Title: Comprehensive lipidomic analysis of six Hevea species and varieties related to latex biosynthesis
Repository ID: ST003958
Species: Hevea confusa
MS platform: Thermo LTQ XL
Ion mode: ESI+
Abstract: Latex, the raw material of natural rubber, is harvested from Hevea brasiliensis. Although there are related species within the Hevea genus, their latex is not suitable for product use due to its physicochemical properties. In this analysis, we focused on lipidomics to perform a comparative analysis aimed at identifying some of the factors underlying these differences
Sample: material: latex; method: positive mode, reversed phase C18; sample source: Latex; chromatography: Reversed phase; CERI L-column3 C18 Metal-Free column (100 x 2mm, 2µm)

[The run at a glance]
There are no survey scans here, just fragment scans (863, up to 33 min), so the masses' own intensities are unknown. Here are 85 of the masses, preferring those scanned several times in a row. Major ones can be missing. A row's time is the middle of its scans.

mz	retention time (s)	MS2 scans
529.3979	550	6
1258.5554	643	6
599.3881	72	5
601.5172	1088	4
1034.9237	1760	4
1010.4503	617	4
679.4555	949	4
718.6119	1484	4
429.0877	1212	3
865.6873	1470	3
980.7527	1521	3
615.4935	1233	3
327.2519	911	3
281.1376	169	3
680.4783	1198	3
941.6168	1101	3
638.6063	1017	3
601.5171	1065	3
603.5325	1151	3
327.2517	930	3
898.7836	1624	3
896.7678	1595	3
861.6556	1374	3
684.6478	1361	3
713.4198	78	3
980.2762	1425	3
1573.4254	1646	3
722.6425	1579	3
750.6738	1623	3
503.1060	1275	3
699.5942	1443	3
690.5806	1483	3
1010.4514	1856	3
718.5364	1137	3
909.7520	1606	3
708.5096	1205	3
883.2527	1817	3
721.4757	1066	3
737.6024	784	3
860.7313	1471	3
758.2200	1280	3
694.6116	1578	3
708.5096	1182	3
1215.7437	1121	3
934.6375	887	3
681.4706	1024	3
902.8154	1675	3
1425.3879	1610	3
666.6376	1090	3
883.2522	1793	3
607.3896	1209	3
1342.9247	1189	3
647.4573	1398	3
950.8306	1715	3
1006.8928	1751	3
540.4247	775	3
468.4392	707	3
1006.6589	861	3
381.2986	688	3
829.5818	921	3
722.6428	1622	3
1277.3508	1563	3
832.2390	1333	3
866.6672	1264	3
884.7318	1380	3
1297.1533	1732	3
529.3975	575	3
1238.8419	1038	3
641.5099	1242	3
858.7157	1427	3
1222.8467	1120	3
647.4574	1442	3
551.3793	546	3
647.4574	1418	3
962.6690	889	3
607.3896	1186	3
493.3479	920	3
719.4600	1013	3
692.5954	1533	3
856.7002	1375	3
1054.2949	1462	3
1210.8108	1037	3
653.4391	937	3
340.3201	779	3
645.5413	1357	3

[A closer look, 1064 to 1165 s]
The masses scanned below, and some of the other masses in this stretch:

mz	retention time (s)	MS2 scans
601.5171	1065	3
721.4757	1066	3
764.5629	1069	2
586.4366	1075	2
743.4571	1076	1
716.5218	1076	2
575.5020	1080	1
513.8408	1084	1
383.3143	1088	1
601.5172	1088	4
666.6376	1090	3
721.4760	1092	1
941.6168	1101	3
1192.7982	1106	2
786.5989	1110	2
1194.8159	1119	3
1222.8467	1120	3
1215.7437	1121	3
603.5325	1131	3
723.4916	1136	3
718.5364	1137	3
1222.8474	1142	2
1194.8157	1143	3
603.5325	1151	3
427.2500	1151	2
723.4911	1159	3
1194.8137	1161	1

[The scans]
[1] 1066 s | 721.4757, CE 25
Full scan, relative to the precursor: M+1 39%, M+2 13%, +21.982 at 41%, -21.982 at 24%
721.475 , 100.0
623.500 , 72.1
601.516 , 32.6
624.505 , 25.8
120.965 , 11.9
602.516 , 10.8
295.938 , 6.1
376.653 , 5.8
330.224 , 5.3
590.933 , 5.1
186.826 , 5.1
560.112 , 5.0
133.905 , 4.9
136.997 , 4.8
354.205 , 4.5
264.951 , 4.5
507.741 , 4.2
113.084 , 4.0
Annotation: Likely formula C39H71O8P ([M+Na]+, ion C39H71NaO8P+). Likely class: Glycerophospholipids.
Fragment ions: 721.475 C39H71NaO8P+ precursor; 623.500 C39H68NaO4+ (loss of H3PO4); 136.997 CH7NaO4P+

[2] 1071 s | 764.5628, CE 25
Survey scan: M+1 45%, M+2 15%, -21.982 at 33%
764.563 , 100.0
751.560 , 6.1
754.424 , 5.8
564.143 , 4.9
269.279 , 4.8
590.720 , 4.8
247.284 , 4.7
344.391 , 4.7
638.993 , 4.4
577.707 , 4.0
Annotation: Best ion formula, uncertain: C42H79NNaO9+. Another ion of the same compound would help confirm this.

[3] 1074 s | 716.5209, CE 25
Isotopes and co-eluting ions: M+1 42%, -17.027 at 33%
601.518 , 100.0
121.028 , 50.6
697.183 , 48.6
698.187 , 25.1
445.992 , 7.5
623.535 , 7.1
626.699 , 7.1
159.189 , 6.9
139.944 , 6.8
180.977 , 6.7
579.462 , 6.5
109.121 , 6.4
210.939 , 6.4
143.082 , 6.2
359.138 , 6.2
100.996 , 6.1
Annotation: Ion formula C39H75NO8P+; adduct and structure open. Likely class: Glycerophospholipids.
Fragment ions: 359.138 C20H24O4P+; 121.028 C7H5O2+

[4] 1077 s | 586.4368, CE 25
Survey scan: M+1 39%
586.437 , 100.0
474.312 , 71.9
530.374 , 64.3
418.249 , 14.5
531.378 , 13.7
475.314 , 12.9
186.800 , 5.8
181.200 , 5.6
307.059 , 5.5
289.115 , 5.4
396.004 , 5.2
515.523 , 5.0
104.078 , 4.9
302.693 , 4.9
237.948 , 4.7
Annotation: Likely formula C36H60NO3P ([M+H]+, ion C36H61NO3P+). Likely class: Benzene and substituted derivatives. This scan alone may not settle the call.
Fragment ions: 586.437 C36H61NO3P+ precursor; 530.374 C32H53NO3P+ (loss of C4H8); 474.312 C28H45NO3P+ (loss of C8H16); 418.249 C24H37NO3P+ (loss of C12H24)
Chance of each structure for C36H60NO3P [M+H]+: CCCCN(CCCC)P(=O)(Oc1ccc(C(C)(C)C)cc1C(C)(C)C)Oc1ccc(C(C)(C)C)cc1C(C)(C)C (in silico), p=0.09; CC(C)(C)c1cc(C(C)(C)C)c(OP(N)(=O)Oc2c(C(C)(C)C)cc(C(C)(C)C)cc2C(C)(C)C)c(C(C)(C)C)c1 (in silico), p=0.03; not listed, p=0.88

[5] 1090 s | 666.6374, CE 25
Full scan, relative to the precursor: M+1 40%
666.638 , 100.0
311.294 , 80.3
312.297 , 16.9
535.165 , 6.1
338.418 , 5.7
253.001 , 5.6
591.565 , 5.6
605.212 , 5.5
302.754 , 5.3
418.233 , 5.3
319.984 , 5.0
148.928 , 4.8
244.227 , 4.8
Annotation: Best ion formula, uncertain: C42H84NO4+.

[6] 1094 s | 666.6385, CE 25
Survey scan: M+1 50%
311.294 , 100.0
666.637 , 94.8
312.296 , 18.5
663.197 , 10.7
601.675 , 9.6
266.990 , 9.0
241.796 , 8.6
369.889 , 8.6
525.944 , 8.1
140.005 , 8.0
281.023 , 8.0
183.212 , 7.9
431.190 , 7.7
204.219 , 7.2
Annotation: Best ion formula, uncertain: C42H84NO4+.
Fragment ions: 666.637 C42H84NO4+ precursor; 311.294 C20H39O2+
Chance of each structure for C42H84NO4 [M]+: dimethylbis[2-(octadecanoyloxy)ethyl]azanium, CCCCCCCCCCCCCCCCCC(=O)OCC[N+](C)(C)CCOC(=O)CCCCCCCCCCCCCCCCC, p=0.24; not listed, p=0.76

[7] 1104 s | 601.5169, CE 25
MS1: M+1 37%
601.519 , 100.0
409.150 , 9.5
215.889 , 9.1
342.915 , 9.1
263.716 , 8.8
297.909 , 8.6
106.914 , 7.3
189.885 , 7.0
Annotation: Likely inorganic or metal-containing ion.

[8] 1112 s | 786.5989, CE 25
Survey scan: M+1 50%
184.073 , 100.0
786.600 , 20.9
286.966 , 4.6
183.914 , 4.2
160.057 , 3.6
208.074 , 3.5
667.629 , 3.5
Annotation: Lipid: PC 36:2 (C44H84NO8P, [M+H]+).
Fragment ions: 786.600 C44H85NO8P+ precursor; 184.073 C5H15NO4P+

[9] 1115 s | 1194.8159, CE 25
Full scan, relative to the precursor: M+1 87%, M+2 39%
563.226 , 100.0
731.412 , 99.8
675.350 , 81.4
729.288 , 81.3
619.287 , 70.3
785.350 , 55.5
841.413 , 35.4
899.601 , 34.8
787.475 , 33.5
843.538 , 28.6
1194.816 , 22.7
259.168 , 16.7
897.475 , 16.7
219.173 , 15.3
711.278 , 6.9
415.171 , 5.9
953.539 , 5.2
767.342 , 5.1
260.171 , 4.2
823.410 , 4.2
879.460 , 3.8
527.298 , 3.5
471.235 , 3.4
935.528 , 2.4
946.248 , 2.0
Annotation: Best ion formula, uncertain: C73H112NO12+.
Fragment ions: 1194.816 C73H112NO12+ precursor; 953.539 C57H77O12+; 897.475 C53H69O12+; 843.538 C52H75O9+; 841.413 C49H61O12+; 787.475 C48H67O9+; 785.350 C45H53O12+; 731.412 C44H59O9+; 729.288 C41H45O12+; 675.350 C40H51O9+; 259.168 C17H23O2+; 219.173 C15H23O+

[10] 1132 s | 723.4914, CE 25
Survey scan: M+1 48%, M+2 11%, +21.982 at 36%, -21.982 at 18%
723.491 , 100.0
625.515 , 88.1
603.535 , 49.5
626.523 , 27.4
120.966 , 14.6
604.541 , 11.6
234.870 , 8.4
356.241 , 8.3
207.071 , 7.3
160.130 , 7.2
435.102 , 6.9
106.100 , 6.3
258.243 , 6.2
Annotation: Tentatively the lipid PA 36:2 (C39H73O8P, [M+Na]+). Another ion of the same compound would help confirm this.
Fragment ions: 723.491 C39H73NaO8P+ precursor; 626.523 C39H71NaO4+•; 625.515 C39H70NaO4+ (loss of H3PO4)

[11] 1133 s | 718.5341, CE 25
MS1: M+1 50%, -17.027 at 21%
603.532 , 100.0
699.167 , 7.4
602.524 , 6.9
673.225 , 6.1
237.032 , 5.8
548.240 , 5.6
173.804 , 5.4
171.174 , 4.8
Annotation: Elutes with scan 10, and together they fit one molecule, C39H73O8P, as [M+Na]+ there and [M+NH4]+ here. That would make the ion C39H77NO8P+.
Fragment ions: 602.524 C35H73NO4P+ (loss of C4H4O4); 171.174 C11H23O+

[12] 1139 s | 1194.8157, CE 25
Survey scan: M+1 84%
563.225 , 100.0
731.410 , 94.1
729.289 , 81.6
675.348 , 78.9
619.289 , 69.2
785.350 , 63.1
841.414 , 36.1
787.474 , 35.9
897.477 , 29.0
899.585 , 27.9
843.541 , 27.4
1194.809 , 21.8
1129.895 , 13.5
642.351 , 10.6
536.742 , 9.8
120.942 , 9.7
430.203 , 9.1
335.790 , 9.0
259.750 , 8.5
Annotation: Best ion formula, uncertain: C73H112NO12+.

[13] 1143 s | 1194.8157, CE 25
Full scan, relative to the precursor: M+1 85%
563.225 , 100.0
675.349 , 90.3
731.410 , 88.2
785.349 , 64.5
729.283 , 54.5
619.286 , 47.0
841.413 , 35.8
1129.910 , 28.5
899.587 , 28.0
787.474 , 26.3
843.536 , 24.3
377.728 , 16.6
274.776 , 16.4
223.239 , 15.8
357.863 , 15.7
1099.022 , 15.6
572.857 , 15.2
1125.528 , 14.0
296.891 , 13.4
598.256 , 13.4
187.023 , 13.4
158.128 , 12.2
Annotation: Best ion formula, uncertain: C73H112NO12+.

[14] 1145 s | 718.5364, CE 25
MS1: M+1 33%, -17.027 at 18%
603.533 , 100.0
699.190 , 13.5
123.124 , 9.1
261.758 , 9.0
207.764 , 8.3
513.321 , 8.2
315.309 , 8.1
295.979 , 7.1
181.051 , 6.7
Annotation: This mass peaks at the same time as that of scan 10, and the two masses fit one molecule, C39H73O8P, as [M+Na]+ there and [M+NH4]+ here. That would make the ion C39H77NO8P+.

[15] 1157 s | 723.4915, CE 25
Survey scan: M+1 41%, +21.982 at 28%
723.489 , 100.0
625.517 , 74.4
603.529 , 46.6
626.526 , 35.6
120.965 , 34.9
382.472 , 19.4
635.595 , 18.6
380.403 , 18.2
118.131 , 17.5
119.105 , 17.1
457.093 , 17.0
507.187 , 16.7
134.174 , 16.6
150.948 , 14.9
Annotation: Best ion formula, uncertain: C39H73NaO8P+.

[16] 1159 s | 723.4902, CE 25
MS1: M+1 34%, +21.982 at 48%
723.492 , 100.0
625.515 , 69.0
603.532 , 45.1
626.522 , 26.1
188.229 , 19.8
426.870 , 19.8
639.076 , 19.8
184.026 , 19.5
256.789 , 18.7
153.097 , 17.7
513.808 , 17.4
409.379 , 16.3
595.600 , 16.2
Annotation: Best ion formula, uncertain: C39H73NaO8P+. This scan alone may not settle the call.

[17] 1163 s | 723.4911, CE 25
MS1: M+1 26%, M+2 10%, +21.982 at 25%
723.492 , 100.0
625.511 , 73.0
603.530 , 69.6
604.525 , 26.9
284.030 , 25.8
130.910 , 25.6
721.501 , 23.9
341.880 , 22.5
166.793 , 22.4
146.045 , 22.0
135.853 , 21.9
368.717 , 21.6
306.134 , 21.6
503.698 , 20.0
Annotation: Best ion formula, uncertain: C39H73NaO8P+. This scan alone may not settle the call.

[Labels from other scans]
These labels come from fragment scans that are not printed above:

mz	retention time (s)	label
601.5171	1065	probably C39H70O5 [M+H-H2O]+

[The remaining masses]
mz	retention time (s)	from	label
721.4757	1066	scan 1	probably C39H71O8P [M+Na]+
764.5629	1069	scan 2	tentatively C42H79NNaO9+
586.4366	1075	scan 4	probably C36H60NO3P [M+H]+
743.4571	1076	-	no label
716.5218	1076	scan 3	C39H75NO8P+
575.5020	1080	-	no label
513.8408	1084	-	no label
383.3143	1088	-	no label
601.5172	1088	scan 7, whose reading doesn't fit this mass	no label
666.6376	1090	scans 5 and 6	tentatively C42H84NO4+
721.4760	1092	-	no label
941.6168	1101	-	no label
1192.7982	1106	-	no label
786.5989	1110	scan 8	PC 36:2, C44H84NO8P [M+H]+
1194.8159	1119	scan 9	tentatively C73H112NO12+
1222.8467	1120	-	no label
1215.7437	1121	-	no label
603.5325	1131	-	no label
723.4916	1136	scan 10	tentatively PA 36:2, C39H73O8P [M+Na]+
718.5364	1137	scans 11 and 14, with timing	probably [M+NH4]+ of the molecule that gives 723.4916 (tentatively PA 36:2)
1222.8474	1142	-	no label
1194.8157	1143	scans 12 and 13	tentatively C73H112NO12+
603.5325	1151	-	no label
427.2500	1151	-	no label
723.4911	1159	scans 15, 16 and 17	tentatively C39H73NaO8P+
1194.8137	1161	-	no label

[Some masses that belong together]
- At 1136 s, 2 masses probably come from one molecule, tentatively PA 36:2 (C39H73O8P): 723.4916 [M+Na]+ and 718.5364 [M+NH4]+.